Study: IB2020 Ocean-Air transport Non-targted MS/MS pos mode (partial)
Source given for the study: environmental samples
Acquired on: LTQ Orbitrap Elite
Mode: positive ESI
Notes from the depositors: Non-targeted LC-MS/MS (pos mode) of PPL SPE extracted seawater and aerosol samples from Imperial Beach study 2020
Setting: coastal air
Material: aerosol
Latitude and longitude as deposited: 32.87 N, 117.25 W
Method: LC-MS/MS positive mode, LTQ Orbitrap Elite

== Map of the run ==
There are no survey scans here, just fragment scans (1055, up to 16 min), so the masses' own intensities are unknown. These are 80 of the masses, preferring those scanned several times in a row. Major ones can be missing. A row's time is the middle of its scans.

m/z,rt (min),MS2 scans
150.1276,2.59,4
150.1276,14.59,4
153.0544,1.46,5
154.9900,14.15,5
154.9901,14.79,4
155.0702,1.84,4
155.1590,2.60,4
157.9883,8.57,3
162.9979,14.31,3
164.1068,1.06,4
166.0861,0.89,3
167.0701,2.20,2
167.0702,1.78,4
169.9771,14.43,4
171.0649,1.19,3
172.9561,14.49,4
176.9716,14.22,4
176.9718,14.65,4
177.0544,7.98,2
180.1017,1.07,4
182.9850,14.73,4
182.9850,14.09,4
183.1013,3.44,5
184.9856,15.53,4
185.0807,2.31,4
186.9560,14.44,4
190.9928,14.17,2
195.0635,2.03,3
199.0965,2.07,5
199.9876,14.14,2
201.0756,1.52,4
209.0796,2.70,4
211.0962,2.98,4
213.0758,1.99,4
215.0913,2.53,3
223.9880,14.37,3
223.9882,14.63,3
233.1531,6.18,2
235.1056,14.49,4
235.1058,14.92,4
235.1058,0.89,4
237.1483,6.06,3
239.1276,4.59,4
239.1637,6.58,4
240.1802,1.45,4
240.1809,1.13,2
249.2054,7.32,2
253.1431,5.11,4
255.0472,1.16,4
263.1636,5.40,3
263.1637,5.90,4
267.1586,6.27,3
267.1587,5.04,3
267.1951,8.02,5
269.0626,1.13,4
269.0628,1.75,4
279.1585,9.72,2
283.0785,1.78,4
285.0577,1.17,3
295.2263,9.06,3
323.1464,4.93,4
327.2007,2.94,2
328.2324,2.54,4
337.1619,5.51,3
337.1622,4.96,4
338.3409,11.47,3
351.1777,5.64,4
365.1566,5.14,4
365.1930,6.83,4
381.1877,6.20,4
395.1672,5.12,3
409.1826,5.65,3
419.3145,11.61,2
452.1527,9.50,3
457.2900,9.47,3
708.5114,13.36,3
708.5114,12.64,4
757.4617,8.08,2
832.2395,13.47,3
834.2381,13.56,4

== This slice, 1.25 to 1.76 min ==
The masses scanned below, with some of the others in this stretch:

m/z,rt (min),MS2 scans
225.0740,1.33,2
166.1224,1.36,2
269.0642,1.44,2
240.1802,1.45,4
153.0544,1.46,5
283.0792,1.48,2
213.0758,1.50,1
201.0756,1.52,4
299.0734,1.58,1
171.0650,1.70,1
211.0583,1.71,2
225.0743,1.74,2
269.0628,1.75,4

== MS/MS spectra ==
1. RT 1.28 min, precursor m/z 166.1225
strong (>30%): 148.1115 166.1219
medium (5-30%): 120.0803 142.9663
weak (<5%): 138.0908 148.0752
The ion is C10H16NO+. Estimated probability 1.00.
Peak assignments: 120.0803 C8H10N+ (C2H6O lost) | 138.0908 C8H12NO+ (C2H4 lost) | 148.1115 C10H14N+ (H2O lost) | 166.1219 C10H16NO+ (precursor)

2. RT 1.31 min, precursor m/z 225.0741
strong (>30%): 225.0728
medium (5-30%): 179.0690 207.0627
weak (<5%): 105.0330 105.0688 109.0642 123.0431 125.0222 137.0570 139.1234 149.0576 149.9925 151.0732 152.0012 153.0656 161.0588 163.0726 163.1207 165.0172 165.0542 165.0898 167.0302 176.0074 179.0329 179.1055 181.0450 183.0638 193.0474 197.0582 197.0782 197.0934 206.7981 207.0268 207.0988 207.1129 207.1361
Likely formula C9H14O5 ([M+Na]+, ion C9H14NaO5+). Estimated probability 0.96.
Peak assignments: 105.0330 C7H5O+ | 105.0688 C8H9+ | 109.0642 C7H9O+ | 123.0431 C7H7O2+ | 125.0222 C6H5O3+ | 137.0570 C6H10NaO2+ (C3H4O3 lost) | 149.0576 C7H10NaO2+ (C2H4O3 lost) | 151.0732 C7H12NaO2+ (C2H2O3 lost) | 163.0726 C8H12NaO2+ (CH2O3 lost) | 165.0542 C9H9O3+ | 167.0302 C6H8NaO4+ (C3H6O lost) | 183.0638 C9H11O4+ | 193.0474 C8H10NaO4+ (CH4O lost) | 197.0782 C8H14NaO4+ (CO lost) | 207.0627 C9H12NaO4+ (H2O lost) | 225.0728 C9H14NaO5+ (precursor)

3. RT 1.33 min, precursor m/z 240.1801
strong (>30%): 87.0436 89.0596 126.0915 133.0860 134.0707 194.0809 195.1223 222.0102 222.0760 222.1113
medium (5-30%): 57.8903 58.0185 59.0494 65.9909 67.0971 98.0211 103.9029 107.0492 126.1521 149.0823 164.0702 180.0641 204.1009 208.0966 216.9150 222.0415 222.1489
The ion is C10H26NO5+. A better scan would help confirm this.

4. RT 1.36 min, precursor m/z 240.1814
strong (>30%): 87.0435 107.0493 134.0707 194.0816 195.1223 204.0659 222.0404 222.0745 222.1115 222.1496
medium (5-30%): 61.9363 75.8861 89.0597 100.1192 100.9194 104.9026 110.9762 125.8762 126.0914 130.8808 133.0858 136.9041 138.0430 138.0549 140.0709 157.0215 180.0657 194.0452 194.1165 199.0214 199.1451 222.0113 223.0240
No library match. No confident formula. Losses from the precursor: C2H7N to 195.1223.

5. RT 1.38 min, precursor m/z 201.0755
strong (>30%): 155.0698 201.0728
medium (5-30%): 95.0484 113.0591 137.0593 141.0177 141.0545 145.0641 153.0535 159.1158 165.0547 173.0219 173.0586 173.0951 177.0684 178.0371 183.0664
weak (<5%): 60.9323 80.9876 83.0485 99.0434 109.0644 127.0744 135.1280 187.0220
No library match. Ranked ion formulas (unconfirmed): C9H13O5+, score 0.93. The first would be C9H12O5 as [M+H]+. Assuming C9H13O5+: peaks explained: 165.0547 C9H9O3+, 155.0698 C8H11O3+, 153.0535 C8H9O3+, 141.0545 C7H9O3+, 141.0177 C6H5O4+, 137.0593 C8H9O2+, 127.0744 C7H11O2+, 113.0591 C6H9O2+, 109.0644 C7H9O+, 99.0434 C5H7O2+, 95.0484 C6H7O+, 83.0485 C5H7O+. Losses from the precursor: 2 H2O to 165.0547, CH2O2 to 155.0698, C2H4O2 to 141.0545, CH2O2 + H2O to 137.0593.

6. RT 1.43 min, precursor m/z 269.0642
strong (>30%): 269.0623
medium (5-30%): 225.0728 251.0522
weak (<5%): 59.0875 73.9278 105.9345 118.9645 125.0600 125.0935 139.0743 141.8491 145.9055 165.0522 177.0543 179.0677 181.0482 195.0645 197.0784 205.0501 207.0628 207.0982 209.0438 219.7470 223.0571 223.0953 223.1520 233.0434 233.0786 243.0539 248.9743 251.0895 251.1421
Tentative composition C10H14NaO7+. Estimated probability 0.78.
Peak assignments: 125.0600 C7H9O2+ | 139.0743 C8H11O2+ | 165.0522 C7H10NaO3+ | 177.0543 C10H9O3+ | 179.0677 C8H12NaO3+ (C2H2O4 lost) | 181.0482 C9H9O4+ | 195.0645 C10H11O4+ | 197.0784 C8H14NaO4+ (C2O3 lost) | 207.0628 C9H12NaO4+ (CH2O3 lost) | 209.0438 C10H9O5+ | 223.0571 C9H12NaO5+ (CH2O2 lost) | 225.0728 C9H14NaO5+ (CO2 lost) | 251.0522 C10H12NaO6+ (H2O lost) | 269.0623 C10H14NaO7+ (precursor)

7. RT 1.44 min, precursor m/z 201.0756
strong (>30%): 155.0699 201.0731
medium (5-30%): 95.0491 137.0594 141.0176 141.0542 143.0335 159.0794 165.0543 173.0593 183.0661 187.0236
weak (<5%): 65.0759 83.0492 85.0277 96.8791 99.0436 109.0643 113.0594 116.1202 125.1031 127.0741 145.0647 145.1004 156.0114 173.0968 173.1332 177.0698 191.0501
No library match. Ranked ion formulas (unconfirmed): C9H13O5+, score 0.94. The first would be C9H12O5 as [M+H]+. Assuming C9H13O5+: fragment formulas: 165.0543 C9H9O3+, 155.0699 C8H11O3+, 143.0335 C6H7O4+, 141.0542 C7H9O3+, 141.0176 C6H5O4+, 137.0594 C8H9O2+, 127.0741 C7H11O2+, 113.0594 C6H9O2+, 109.0643 C7H9O+, 99.0436 C5H7O2+, 95.0491 C6H7O+, 85.0277 C4H5O2+, 83.0492 C5H7O+. Losses from the precursor: 2 H2O to 165.0543, CH2O2 to 155.0699, C2H4O2 to 141.0542, CH2O2 + H2O to 137.0594.

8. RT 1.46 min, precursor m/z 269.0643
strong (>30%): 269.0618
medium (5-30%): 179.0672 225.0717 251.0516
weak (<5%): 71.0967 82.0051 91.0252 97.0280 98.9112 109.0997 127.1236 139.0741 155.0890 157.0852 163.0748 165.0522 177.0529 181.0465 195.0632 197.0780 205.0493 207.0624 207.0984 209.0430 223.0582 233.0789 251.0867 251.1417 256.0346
Tentative composition C10H14NaO7+. Estimated probability 0.78.
Peak assignments: 97.0280 C5H5O2+ | 139.0741 C8H11O2+ | 157.0852 C8H13O3+ | 165.0522 C7H10NaO3+ | 179.0672 C8H12NaO3+ (C2H2O4 lost) | 181.0465 C7H10NaO4+ (C3H4O3 lost) | 197.0780 C8H14NaO4+ (C2O3 lost) | 207.0624 C9H12NaO4+ (CH2O3 lost) | 209.0430 C10H9O5+ | 225.0717 C9H14NaO5+ (CO2 lost) | 251.0516 C10H12NaO6+ (H2O lost) | 269.0618 C10H14NaO7+ (precursor)

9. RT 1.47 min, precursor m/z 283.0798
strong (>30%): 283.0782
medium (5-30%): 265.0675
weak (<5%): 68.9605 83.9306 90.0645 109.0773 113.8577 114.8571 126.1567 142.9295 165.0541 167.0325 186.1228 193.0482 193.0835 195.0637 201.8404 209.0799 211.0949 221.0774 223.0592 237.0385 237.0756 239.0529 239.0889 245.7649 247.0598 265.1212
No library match. No confident formula. Losses from the precursor: CO2 to 239.0889, C2H4O2 to 223.0592, C2H2O3 to 209.0799.

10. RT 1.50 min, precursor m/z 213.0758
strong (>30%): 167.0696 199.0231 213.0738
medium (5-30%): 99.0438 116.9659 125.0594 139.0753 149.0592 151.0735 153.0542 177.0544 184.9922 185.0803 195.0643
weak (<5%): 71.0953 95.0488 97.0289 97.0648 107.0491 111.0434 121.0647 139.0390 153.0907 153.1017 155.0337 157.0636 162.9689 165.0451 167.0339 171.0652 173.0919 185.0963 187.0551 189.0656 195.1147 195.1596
Likely formula C10H12O5 ([M+H]+, ion C10H13O5+). Estimated probability 0.79.
Peak assignments: 95.0488 C6H7O+ | 97.0289 C5H5O2+ | 97.0648 C6H9O+ | 99.0438 C5H7O2+ | 107.0491 C7H7O+ | 111.0434 C6H7O2+ | 121.0647 C8H9O+ (C2H4O4 lost) | 125.0594 C7H9O2+ (C3H4O3 lost) | 139.0390 C7H7O3+ (C3H6O2 lost) | 139.0753 C8H11O2+ (C2H2O3 lost) | 149.0592 C9H9O2+ (CH2O2 + H2O lost) | 153.0542 C8H9O3+ (C2H4O2 lost) | 155.0337 C7H7O4+ (C3H6O lost) | 167.0339 C8H7O4+ (C2H6O lost) | 167.0696 C9H11O3+ (CH2O2 lost) | 171.0652 C8H11O4+ (C2H2O lost) | 177.0544 C10H9O3+ (2 H2O lost) | 185.0803 C9H13O4+ (CO lost) | 195.0643 C10H11O4+ (H2O lost) | 213.0738 C10H13O5+ (precursor)

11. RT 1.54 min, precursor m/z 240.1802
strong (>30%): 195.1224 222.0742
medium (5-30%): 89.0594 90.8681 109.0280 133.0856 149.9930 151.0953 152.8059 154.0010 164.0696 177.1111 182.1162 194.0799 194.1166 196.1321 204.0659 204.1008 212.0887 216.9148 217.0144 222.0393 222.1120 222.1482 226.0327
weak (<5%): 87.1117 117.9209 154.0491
Tentatively 3,6,9,12-Tetraoxatetradecan-1-ol, CCOCCOCCOCCOCCO (C10H22O5, [M+NH4]+).

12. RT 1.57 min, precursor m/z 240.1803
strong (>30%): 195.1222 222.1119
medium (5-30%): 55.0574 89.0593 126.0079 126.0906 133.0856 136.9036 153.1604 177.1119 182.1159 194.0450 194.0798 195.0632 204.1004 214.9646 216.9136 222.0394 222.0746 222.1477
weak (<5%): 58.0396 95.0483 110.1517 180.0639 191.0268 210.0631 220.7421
The ion is C10H26NO5+. A better scan would help confirm this.

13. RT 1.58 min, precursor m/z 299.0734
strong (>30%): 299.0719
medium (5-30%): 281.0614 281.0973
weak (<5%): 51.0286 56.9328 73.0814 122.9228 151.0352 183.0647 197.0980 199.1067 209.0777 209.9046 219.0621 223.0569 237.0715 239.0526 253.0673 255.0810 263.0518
Tentative composition C11H16NaO8+. Estimated probability 0.82.
Peak assignments: 151.0352 C6H8NaO3+ | 183.0647 C9H11O4+ | 209.0777 C9H14NaO4+ (C2H2O4 lost) | 219.0621 C10H12NaO4+ (CH4O4 lost) | 223.0569 C9H12NaO5+ (C2H4O3 lost) | 239.0526 C9H12NaO6+ (C2H4O2 lost) | 253.0673 C10H14NaO6+ (CH2O2 lost) | 281.0614 C11H14NaO7+ (H2O lost) | 299.0719 C11H16NaO8+ (precursor)

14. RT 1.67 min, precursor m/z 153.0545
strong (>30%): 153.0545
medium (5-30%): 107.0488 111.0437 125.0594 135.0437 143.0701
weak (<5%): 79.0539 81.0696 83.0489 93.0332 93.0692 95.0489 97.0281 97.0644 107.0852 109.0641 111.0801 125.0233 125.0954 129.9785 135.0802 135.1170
The ion is C8H9O3+. Estimated probability 1.00.
Peak assignments: 79.0539 C6H7+ (C2H2O3 lost) | 81.0696 C6H9+ (C2O3 lost) | 83.0489 C5H7O+ (C3H2O2 lost) | 95.0489 C6H7O+ (C2H2O2 lost) | 97.0644 C6H9O+ (C2O2 lost) | 107.0488 C7H7O+ (CH2O2 lost) | 109.0641 C7H9O+ (CO2 lost) | 111.0437 C6H7O2+ (C2H2O lost) | 125.0594 C7H9O2+ (CO lost) | 135.0437 C8H7O2+ (H2O lost) | 153.0545 C8H9O3+ (precursor)

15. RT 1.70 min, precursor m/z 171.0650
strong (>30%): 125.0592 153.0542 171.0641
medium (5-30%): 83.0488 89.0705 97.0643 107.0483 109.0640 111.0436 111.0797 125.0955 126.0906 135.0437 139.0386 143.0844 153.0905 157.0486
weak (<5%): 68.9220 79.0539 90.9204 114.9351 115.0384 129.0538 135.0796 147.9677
Likely formula C8H10O4 ([M+H]+, ion C8H11O4+). Estimated probability 0.84.
Peak assignments: 79.0539 C6H7+ (C2H4O4 lost) | 83.0488 C5H7O+ (C3H4O3 lost) | 97.0643 C6H9O+ (C2H2O3 lost) | 107.0483 C7H7O+ (CH2O2 + H2O lost) | 109.0640 C7H9O+ (CH2O3 lost) | 111.0436 C6H7O2+ (C2H4O2 lost) | 125.0592 C7H9O2+ (CH2O2 lost) | 129.0538 C6H9O3+ (C2H2O lost) | 135.0437 C8H7O2+ (2 H2O lost) | 139.0386 C7H7O3+ (CH4O lost) | 153.0542 C8H9O3+ (H2O lost) | 157.0486 C7H9O4+ (CH2 lost) | 171.0641 C8H11O4+ (precursor)

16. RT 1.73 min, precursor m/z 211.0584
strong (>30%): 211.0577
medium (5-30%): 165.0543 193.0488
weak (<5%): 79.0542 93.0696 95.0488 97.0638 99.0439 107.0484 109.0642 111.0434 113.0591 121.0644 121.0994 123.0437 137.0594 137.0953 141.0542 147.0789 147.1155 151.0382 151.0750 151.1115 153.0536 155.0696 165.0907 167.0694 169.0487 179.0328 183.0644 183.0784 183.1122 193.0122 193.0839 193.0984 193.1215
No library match. No confident formula. Losses from the precursor: H2O to 193.0488, CO to 183.0644, C2H2O to 169.0487, C2H4O2 to 151.0382. Low-mass fragments fit 155.0696 C8H11O3+, 151.0750 C9H11O2+, 141.0542 C7H9O3+, 137.0594 C8H9O2+, 123.0437 C7H7O2+, 121.0644 C8H9O+, 113.0591 C6H9O2+, 111.0434 C6H7O2+, 109.0642 C7H9O+, 107.0484 C7H7O+, 99.0439 C5H7O2+, 95.0488 C6H7O+, 93.0696 C7H9+, 79.0542 C6H7+.

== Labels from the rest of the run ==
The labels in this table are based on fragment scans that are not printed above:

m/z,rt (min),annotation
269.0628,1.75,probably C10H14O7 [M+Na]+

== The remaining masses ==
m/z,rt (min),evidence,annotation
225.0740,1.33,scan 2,probably C9H14O5 [M+Na]+
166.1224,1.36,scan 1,C10H16NO+
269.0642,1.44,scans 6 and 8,tentatively C10H14NaO7+
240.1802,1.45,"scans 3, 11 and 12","tentatively 3,6,9,12-Tetraoxatetradecan-1-ol, C10H22O5 [M+NH4]+, usually a lab contaminant"
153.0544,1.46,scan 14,C8H9O3+
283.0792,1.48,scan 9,unlabelled
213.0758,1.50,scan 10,probably C10H12O5 [M+H]+
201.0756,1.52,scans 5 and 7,unlabelled
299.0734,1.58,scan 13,tentatively C11H16NaO8+
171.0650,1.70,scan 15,probably C8H10O4 [M+H]+
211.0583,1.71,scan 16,unlabelled
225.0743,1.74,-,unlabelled